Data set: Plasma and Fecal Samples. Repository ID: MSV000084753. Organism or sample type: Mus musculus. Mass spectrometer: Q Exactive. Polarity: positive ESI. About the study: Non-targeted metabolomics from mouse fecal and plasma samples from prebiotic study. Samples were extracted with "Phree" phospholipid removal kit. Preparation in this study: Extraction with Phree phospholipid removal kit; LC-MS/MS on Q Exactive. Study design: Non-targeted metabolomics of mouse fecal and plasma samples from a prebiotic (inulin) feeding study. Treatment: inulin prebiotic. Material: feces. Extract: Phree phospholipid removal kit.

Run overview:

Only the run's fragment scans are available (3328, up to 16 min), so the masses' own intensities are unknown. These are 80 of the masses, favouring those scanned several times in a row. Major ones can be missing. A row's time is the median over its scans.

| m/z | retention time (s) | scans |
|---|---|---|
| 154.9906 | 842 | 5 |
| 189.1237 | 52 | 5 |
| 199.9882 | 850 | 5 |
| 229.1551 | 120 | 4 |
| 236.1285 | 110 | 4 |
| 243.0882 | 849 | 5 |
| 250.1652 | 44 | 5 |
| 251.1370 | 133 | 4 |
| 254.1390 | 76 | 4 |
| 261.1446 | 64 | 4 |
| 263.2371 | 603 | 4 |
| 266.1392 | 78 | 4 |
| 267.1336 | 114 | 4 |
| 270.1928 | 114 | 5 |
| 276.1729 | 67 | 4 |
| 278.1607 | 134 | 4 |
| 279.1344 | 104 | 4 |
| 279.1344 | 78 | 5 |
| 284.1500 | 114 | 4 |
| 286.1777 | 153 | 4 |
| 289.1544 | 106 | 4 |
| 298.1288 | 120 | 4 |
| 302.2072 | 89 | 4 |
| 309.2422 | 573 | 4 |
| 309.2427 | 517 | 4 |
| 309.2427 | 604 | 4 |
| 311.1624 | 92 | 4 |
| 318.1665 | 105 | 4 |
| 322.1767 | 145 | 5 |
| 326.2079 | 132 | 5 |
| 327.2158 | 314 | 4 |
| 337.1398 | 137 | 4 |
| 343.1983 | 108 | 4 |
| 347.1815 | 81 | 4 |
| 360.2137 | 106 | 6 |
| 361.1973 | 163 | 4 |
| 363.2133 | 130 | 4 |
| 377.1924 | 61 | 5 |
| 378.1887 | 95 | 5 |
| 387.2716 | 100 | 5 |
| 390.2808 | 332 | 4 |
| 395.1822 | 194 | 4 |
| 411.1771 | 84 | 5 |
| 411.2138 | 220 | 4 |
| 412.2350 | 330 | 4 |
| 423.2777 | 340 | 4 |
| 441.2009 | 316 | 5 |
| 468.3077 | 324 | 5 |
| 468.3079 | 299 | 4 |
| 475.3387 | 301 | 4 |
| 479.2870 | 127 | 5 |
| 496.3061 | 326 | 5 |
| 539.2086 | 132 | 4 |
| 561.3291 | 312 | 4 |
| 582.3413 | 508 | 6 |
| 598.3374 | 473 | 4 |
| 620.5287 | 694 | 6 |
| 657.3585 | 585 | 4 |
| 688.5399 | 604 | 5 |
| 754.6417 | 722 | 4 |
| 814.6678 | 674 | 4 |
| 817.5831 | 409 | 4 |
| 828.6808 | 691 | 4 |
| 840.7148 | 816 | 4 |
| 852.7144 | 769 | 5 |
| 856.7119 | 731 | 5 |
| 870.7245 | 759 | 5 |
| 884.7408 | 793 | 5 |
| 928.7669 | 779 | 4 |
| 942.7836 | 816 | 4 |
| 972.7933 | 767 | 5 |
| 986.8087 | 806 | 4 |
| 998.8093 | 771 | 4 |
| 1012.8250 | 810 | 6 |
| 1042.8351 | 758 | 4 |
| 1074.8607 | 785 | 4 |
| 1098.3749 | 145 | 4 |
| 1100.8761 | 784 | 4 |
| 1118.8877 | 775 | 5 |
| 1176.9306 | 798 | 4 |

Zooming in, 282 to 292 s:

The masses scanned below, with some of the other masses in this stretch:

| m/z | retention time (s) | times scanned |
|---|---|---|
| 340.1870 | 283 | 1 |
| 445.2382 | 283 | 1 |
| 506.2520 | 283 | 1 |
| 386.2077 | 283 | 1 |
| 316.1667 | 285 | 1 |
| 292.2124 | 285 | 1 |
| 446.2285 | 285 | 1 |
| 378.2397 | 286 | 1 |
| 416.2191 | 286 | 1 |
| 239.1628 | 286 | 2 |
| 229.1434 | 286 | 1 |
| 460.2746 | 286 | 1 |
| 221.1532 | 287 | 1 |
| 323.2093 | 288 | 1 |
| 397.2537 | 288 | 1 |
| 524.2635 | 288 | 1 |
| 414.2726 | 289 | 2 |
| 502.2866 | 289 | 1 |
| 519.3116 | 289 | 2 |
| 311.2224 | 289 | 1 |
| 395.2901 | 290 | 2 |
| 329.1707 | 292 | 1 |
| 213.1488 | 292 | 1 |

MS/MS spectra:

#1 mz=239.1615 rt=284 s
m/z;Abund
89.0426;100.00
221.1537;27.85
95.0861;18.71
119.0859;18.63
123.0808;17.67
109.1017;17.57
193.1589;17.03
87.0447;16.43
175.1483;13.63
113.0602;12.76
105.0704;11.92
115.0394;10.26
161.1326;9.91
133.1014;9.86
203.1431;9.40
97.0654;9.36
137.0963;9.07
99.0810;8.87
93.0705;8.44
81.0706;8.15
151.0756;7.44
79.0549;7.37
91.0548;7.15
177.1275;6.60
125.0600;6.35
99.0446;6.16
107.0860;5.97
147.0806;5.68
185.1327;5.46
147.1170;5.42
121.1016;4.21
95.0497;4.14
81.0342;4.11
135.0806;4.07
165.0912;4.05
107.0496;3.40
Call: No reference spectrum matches. No confident formula. Low-mass fragments fit 99.0810 C6H11O+, 87.0447 C4H7O2+.

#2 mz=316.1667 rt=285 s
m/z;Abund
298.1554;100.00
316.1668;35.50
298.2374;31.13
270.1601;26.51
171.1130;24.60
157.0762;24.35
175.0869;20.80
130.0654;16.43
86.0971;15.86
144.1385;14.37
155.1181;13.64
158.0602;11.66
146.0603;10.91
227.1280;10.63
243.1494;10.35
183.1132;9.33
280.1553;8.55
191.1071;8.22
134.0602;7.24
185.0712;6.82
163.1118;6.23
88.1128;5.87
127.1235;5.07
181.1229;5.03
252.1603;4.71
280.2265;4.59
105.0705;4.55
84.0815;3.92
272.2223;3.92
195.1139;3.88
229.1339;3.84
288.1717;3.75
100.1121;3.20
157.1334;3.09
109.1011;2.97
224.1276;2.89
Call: Tentatively CC(C)CC1NC(=O)C2CC3(O)c4ccccc4NC3N2C1=O or a related isomer (C17H21N3O3, [M+H]+). Estimated probability 0.56. Likely class: Indoles and derivatives.
Peak formulas, by exact mass: m/z 86.0971 C5H12N+ | m/z 88.1128 C5H14N+ | m/z 105.0705 C8H9+ | m/z 127.1235 C7H15N2+ | m/z 130.0654 C9H8N+ | m/z 134.0602 C8H8NO+ | m/z 146.0603 C9H8NO+ | m/z 155.1181 C8H15N2O+ | m/z 157.0762 C10H9N2+ | m/z 158.0602 C10H8NO+ | m/z 163.1118 C11H15O+ | m/z 171.1130 C8H15N2O2+ | m/z 175.0869 C10H11N2O+ | m/z 181.1229 C11H17O2+ | m/z 183.1132 C9H15N2O2+ | m/z 185.0712 C11H9N2O+ | m/z 191.1071 C12H15O2+ | m/z 227.1280 C10H17N3O3+• | m/z 243.1494 C15H19N2O+ | m/z 270.1601 C16H20N3O+ | m/z 298.1554 C17H20N3O2+ | m/z 316.1668 C17H22N3O3+ precursor

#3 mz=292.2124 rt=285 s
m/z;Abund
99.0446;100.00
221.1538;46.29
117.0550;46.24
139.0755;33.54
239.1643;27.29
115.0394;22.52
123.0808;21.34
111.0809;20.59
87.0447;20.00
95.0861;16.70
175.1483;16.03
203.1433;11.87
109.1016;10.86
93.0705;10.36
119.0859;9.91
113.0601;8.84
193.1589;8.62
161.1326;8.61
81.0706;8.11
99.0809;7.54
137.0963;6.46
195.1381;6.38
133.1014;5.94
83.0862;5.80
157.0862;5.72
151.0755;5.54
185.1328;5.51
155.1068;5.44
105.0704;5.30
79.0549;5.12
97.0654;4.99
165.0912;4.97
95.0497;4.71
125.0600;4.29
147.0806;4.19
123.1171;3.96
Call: Tentatively the lipid FA 14:1;O3 (C14H26O5, [M+NH4]+). Estimated probability 0.70.
Peak formulas, by exact mass: m/z 79.0549 C6H7+ | m/z 81.0706 C6H9+ | m/z 83.0862 C6H11+ | m/z 87.0447 C4H7O2+ | m/z 93.0705 C7H9+ | m/z 95.0497 C6H7O+ | m/z 95.0861 C7H11+ | m/z 97.0654 C6H9O+ | m/z 99.0446 C5H7O2+ | m/z 99.0809 C6H11O+ | m/z 105.0704 C8H9+ | m/z 109.1016 C8H13+ | m/z 111.0809 C7H11O+ | m/z 113.0601 C6H9O2+ | m/z 115.0394 C5H7O3+ | m/z 117.0550 C5H9O3+ | m/z 119.0859 C9H11+ | m/z 123.0808 C8H11O+ | m/z 125.0600 C7H9O2+ | m/z 133.1014 C10H13+ | m/z 137.0963 C9H13O+ | m/z 139.0755 C8H11O2+ | m/z 147.0806 C10H11O+ | m/z 151.0755 C9H11O2+ | m/z 155.1068 C9H15O2+ | m/z 157.0862 C8H13O3+ | m/z 161.1326 C12H17+ | m/z 175.1483 C13H19+ | m/z 193.1589 C13H21O+ | m/z 195.1381 C12H19O2+ | m/z 203.1433 C14H19O+ | m/z 221.1538 C14H21O2+ | m/z 239.1643 C14H23O3+

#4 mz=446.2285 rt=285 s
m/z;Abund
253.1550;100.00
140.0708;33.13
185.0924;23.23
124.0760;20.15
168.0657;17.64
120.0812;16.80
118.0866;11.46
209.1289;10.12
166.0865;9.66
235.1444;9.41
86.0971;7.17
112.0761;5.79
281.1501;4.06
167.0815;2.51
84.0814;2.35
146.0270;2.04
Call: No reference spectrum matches. Ranked ion formulas (unconfirmed): C23H32N3O6+ 0.69. Top candidate: [M+H]+ of C23H31N3O6. Under C23H32N3O6+: fragments: 281.1501 C14H21N2O4+, 253.1550 C13H21N2O3+, 235.1444 C13H19N2O2+, 209.1289 C11H17N2O2+, 185.0924 C8H13N2O3+, 168.0657 C8H10NO3+, 166.0865 C9H12NO2+, 140.0708 C7H10NO2+, 124.0760 C7H10NO+, 120.0812 C8H10N+, 118.0866 C5H12NO2+, 112.0761 C6H10NO+, 86.0971 C5H12N+.

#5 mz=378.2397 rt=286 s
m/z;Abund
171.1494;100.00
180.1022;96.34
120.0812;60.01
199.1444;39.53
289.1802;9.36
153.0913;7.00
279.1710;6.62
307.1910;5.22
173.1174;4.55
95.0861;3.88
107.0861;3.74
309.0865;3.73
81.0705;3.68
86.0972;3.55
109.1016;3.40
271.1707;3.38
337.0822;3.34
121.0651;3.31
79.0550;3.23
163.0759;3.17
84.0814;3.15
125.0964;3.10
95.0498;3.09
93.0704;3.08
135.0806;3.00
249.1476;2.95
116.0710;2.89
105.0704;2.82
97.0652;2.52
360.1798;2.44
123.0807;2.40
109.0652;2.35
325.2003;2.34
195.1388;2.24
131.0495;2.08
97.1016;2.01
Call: Likely formula C20H31N3O4 ([M+H]+, ion C20H32N3O4+). Estimated probability 0.97. Likely class: Polypeptides.
Structure candidates for C20H31N3O4 [M+H]+, most likely first: 0.21 COC(=O)C(Cc1ccccc1)NC(=O)C(NC(=O)C(N)C(C)C)C(C)C (in silico) | 0.79 not listed
Peak formulas, by exact mass: m/z 120.0812 C8H10N+ | m/z 153.0913 C9H13O2+ | m/z 171.1494 C9H19N2O+ | m/z 173.1174 C9H17O3+ | m/z 180.1022 C10H14NO2+ | m/z 199.1444 C10H19N2O2+ | m/z 279.1710 C15H23N2O3+ | m/z 289.1802 C18H25O3+ | m/z 307.1910 C18H27O4+

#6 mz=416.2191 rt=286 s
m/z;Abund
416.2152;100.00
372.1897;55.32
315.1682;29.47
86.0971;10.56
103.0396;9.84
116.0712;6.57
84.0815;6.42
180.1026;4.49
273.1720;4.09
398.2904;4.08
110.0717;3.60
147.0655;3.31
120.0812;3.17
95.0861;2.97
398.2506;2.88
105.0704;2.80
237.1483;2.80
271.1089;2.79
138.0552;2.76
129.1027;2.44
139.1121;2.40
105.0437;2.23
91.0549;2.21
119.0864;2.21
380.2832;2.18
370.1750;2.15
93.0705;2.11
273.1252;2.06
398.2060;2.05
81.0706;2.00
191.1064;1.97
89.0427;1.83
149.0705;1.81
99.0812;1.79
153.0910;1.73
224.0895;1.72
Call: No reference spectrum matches. No confident formula. Low-mass fragments fit 120.0812 C8H10N+, 116.0712 C5H10NO2+, 105.0704 C8H9+, 103.0396 C4H7O3+, 95.0861 C7H11+, 86.0971 C5H12N+, 84.0815 C5H10N+. Often a marker: 86.0971 (leucine or isoleucine immonium); isomers are possible.

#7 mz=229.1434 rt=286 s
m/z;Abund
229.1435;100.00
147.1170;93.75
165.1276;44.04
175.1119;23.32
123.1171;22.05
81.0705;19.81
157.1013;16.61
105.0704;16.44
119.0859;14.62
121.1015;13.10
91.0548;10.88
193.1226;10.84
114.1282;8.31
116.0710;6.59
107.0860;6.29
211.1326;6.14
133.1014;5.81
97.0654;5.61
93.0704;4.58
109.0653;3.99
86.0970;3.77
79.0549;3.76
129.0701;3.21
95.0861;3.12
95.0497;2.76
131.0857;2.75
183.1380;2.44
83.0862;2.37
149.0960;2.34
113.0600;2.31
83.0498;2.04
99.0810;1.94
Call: C12H20O4, [M+H]+: FA 12:2;O2 or an isomer (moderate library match). Compound class: fatty acid.
Peak formulas, by exact mass: m/z 79.0549 C6H7+ | m/z 81.0705 C6H9+ | m/z 83.0498 C5H7O+ | m/z 83.0862 C6H11+ | m/z 91.0548 C7H7+ | m/z 93.0704 C7H9+ | m/z 95.0497 C6H7O+ | m/z 95.0861 C7H11+ | m/z 97.0654 C6H9O+ | m/z 99.0810 C6H11O+ | m/z 105.0704 C8H9+ | m/z 107.0860 C8H11+ | m/z 109.0653 C7H9O+ | m/z 113.0600 C6H9O2+ | m/z 119.0859 C9H11+ | m/z 121.1015 C9H13+ | m/z 123.1171 C9H15+ | m/z 129.0701 C10H9+ | m/z 133.1014 C10H13+ | m/z 147.1170 C11H15+ | m/z 157.1013 C12H13+ | m/z 165.1276 C11H17O+ | m/z 175.1119 C12H15O+ | m/z 183.1380 C11H19O2+ | m/z 193.1226 C12H17O2+ | m/z 229.1435 C12H21O4+ precursor

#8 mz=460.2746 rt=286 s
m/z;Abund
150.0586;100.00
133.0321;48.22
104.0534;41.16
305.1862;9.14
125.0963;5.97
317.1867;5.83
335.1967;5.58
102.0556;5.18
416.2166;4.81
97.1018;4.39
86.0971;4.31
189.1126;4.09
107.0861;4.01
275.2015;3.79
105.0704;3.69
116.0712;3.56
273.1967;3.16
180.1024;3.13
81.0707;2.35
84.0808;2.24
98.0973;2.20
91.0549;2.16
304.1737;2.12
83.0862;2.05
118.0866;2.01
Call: Tentative composition C23H42NO6S+. This scan alone may not settle the call. Estimated probability 0.61.
Peak formulas, by exact mass: m/z 86.0971 C5H12N+ | m/z 97.1018 C7H13+ | m/z 102.0556 C4H8NO2+ | m/z 104.0534 C4H10NS+ | m/z 107.0861 C8H11+ | m/z 125.0963 C8H13O+ | m/z 133.0321 C5H9O2S+ | m/z 150.0586 C5H12NO2S+ | m/z 189.1126 C9H17O4+

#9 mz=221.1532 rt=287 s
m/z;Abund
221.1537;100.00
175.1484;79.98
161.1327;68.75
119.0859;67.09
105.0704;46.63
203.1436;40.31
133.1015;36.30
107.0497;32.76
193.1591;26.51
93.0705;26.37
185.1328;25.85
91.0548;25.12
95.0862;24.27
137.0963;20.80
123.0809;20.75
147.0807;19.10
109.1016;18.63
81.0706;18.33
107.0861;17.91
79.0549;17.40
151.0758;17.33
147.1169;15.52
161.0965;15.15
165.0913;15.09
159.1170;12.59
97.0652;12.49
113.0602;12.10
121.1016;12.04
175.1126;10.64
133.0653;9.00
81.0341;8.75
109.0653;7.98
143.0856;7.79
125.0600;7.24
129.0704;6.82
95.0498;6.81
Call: The ion is C14H21O2+. Estimated probability 1.00.
Peak formulas, by exact mass: m/z 79.0549 C6H7+ | m/z 81.0341 C5H5O+ | m/z 81.0706 C6H9+ | m/z 91.0548 C7H7+ | m/z 93.0705 C7H9+ | m/z 95.0498 C6H7O+ | m/z 95.0862 C7H11+ | m/z 97.0652 C6H9O+ | m/z 105.0704 C8H9+ | m/z 107.0497 C7H7O+ | m/z 107.0861 C8H11+ | m/z 109.0653 C7H9O+ | m/z 109.1016 C8H13+ | m/z 113.0602 C6H9O2+ | m/z 119.0859 C9H11+ | m/z 121.1016 C9H13+ | m/z 123.0809 C8H11O+ | m/z 125.0600 C7H9O2+ | m/z 133.0653 C9H9O+ | m/z 133.1015 C10H13+ | m/z 137.0963 C9H13O+ | m/z 143.0856 C11H11+ | m/z 147.0807 C10H11O+ | m/z 147.1169 C11H15+ | m/z 151.0758 C9H11O2+ | m/z 159.1170 C12H15+ | m/z 161.0965 C11H13O+ | m/z 161.1327 C12H17+ | m/z 165.0913 C10H13O2+ | m/z 175.1126 C12H15O+ | m/z 175.1484 C13H19+ | m/z 185.1328 C14H17+ | m/z 193.1591 C13H21O+ | m/z 203.1436 C14H19O+ | m/z 221.1537 C14H21O2+ precursor

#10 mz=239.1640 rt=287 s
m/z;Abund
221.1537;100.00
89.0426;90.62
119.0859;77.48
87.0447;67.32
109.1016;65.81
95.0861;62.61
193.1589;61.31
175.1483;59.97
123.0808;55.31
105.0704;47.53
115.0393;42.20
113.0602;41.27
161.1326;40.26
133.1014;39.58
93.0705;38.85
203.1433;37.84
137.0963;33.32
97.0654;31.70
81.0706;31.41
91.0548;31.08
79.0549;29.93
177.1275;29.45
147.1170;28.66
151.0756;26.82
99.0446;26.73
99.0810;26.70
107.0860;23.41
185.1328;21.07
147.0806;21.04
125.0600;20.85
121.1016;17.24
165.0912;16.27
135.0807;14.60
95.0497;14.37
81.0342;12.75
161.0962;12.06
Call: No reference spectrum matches. No confident formula. Losses from the precursor: H2O to 221.1537, 2 H2O to 203.1433, CH2O2 to 193.1589, CH2O2 + H2O to 175.1483. Low-mass fragments fit 161.1326 C12H17+, 147.1170 C11H15+, 135.0807 C9H11O+, 133.1014 C10H13+, 125.0600 C7H9O2+, 123.0808 C8H11O+, 121.1016 C9H13+, 119.0859 C9H11+, 115.0393 C5H7O3+, 113.0602 C6H9O2+, 109.1016 C8H13+, 107.0860 C8H11+, 105.0704 C8H9+, 99.0810 C6H11O+, 99.0446 C5H7O2+, 97.0654 C6H9O+, 95.0861 C7H11+, 95.0497 C6H7O+, 93.0705 C7H9+, 91.0548 C7H7+, 87.0447 C4H7O2+, 81.0706 C6H9+, 81.0342 C5H5O+, 79.0549 C6H7+. Often a marker: 91.0548 (benzyl or tropylium); isomers are possible.

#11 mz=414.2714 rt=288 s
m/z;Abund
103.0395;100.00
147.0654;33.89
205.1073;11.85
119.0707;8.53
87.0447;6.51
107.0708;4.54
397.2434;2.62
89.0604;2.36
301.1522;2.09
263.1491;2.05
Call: Tentative composition C18H40NO9+. Estimated probability 0.61.
Peak formulas, by exact mass: m/z 87.0447 C4H7O2+ | m/z 103.0395 C4H7O3+ | m/z 107.0708 C4H11O3+ | m/z 119.0707 C5H11O3+ | m/z 147.0654 C6H11O4+ | m/z 205.1073 C9H17O5+

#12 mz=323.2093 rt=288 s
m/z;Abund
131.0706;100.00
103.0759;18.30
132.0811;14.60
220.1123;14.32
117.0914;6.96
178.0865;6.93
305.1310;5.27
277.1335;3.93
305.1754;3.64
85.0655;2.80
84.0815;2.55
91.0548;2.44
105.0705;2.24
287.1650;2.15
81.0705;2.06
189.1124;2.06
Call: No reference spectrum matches. No confident formula. Low-mass fragments fit 132.0811 C9H10N+, 131.0706 C6H11O3+, 117.0914 C6H13O2+, 103.0759 C5H11O2+.

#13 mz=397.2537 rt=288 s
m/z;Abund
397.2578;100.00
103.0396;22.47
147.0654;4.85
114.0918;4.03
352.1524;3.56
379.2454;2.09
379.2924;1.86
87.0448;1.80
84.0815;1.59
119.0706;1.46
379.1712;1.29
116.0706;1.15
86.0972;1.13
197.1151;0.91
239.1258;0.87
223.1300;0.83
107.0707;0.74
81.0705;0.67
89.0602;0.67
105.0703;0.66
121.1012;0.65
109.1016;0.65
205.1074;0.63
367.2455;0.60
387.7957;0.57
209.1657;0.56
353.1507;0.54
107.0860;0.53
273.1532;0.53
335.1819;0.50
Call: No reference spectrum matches. Ranked ion formulas (unconfirmed): C17H37N2O8+ 0.12. Low-mass fragments fit 119.0706 C5H11O3+, 116.0706 C5H10NO2+, 114.0918 C6H12NO+, 103.0396 C4H7O3+, 87.0448 C4H7O2+, 86.0972 C5H12N+, 84.0815 C5H10N+.

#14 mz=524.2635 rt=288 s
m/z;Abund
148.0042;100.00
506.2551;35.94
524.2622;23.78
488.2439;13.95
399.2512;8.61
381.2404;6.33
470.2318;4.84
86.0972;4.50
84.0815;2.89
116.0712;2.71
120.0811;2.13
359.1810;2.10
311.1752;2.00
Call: Likely formula C25H43NO7S ([M+Na]+, ion C25H43NNaO7S+). Estimated probability 0.95. Likely class: Steroids and steroid derivatives.
Structure candidates for C25H43NO7S [M+Na]+, most likely first: 0.10 CC(CC(=O)NCCS(=O)(=O)O)C1CCC2C3C(O)C(O)C4CC(O)CCC4(C)C3CCC12C (in silico) | 0.03 CC12CCC(O)CC1CC(O)C1C2CC(O)C2(C)C(CCCC(=O)NCCS(=O)(=O)O)CCC12 | 0.87 not listed
Peak formulas, by exact mass: m/z 86.0972 C5H12N+ | m/z 399.2512 C23H36NaO4+ | m/z 506.2551 C25H41NNaO6S+ | m/z 524.2622 C25H43NNaO7S+ precursor

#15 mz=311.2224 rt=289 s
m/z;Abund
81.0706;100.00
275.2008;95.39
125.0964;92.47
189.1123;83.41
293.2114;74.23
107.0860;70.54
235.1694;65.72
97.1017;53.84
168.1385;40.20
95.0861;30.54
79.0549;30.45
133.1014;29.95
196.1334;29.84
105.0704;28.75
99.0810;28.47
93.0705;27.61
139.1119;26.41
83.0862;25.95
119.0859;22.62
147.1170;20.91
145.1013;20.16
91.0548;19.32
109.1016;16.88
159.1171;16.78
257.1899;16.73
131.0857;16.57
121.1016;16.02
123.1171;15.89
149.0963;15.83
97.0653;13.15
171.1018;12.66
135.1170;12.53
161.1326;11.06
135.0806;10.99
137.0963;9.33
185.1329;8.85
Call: Tentative composition C18H31O4+. Estimated probability 0.78.
Peak formulas, by exact mass: m/z 79.0549 C6H7+ | m/z 81.0706 C6H9+ | m/z 83.0862 C6H11+ | m/z 91.0548 C7H7+ | m/z 93.0705 C7H9+ | m/z 95.0861 C7H11+ | m/z 97.0653 C6H9O+ | m/z 97.1017 C7H13+ | m/z 99.0810 C6H11O+ | m/z 105.0704 C8H9+ | m/z 107.0860 C8H11+ | m/z 109.1016 C8H13+ | m/z 119.0859 C9H11+ | m/z 121.1016 C9H13+ | m/z 123.1171 C9H15+ | m/z 125.0964 C8H13O+ | m/z 131.0857 C10H11+ | m/z 133.1014 C10H13+ | m/z 135.0806 C9H11O+ | m/z 135.1170 C10H15+ | m/z 137.0963 C9H13O+ | m/z 139.1119 C9H15O+ | m/z 145.1013 C11H13+ | m/z 147.1170 C11H15+ | m/z 149.0963 C10H13O+ | m/z 159.1171 C12H15+ | m/z 161.1326 C12H17+ | m/z 171.1018 C9H15O3+ | m/z 189.1123 C9H17O4+ | m/z 235.1694 C15H23O2+ | m/z 257.1899 C18H25O+ | m/z 275.2008 C18H27O2+ | m/z 293.2114 C18H29O3+

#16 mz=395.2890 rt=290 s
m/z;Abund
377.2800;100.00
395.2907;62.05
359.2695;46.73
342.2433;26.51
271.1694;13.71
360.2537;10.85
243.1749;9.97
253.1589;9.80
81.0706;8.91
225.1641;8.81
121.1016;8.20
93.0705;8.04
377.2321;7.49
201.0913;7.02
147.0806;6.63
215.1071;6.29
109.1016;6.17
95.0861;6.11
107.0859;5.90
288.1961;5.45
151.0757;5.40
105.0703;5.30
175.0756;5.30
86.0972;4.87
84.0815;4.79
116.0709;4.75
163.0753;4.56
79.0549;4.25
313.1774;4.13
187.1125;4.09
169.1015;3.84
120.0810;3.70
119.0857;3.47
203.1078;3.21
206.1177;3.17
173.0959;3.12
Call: Likely formula C22H38N2O4 ([M+H]+, ion C22H39N2O4+). Estimated probability 0.92.
Peak formulas, by exact mass: m/z 79.0549 C6H7+ | m/z 81.0706 C6H9+ | m/z 84.0815 C5H10N+ | m/z 86.0972 C5H12N+ | m/z 93.0705 C7H9+ | m/z 95.0861 C7H11+ | m/z 105.0703 C8H9+ | m/z 107.0859 C8H11+ | m/z 109.1016 C8H13+ | m/z 116.0709 C5H10NO2+ | m/z 121.1016 C9H13+ | m/z 147.0806 C10H11O+ | m/z 151.0757 C9H11O2+ | m/z 163.0753 C10H11O2+ | m/z 175.0756 C11H11O2+ | m/z 187.1125 C13H15O+ | m/z 201.0913 C13H13O2+ | m/z 215.1071 C14H15O2+ | m/z 342.2433 C22H32NO2+ | m/z 359.2695 C22H35N2O2+ | m/z 360.2537 C22H34NO3+ | m/z 377.2800 C22H37N2O3+ | m/z 395.2907 C22H39N2O4+ precursor

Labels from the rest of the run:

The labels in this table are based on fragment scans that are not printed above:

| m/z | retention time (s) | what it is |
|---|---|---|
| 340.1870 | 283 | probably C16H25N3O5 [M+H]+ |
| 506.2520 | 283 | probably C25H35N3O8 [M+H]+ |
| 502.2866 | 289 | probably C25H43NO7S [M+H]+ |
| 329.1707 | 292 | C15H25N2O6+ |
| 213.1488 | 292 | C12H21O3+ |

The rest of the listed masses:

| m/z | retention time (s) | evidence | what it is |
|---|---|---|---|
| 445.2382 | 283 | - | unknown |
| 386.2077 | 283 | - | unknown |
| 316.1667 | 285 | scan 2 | tentatively CC(C)CC1NC(=O)C2CC3(O)c4ccccc4NC3N2C1=O or an isomer, C17H21N3O3 [M+H]+ |
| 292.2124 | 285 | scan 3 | tentatively FA 14:1;O3, C14H26O5 [M+NH4]+ |
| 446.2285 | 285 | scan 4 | unknown |
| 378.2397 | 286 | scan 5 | probably C20H31N3O4 [M+H]+ |
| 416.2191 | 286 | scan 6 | unknown |
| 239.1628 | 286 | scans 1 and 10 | unknown |
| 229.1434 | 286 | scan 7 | tentatively FA 12:2;O2 or an isomer, C12H20O4 [M+H]+ |
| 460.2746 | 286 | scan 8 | tentatively C23H42NO6S+ |
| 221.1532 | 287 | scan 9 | C14H21O2+ |
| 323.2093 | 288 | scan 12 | unknown |
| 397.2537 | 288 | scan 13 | unknown |
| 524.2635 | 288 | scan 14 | probably C25H43NO7S [M+Na]+ |
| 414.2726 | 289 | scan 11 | tentatively C18H40NO9+ |
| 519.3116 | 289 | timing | probably [M+NH4]+ of the molecule that gives 502.2866 (C25H43NO7S) |
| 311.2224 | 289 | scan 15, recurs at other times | tentatively C18H31O4+ (perhaps background, or a peak's tail) |
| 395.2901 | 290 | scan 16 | probably C22H38N2O4 [M+H]+ |

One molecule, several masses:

- At 289 s, 2 masses probably come from one molecule, C25H43NO7S: 502.2866 [M+H]+ and 519.3116 [M+NH4]+.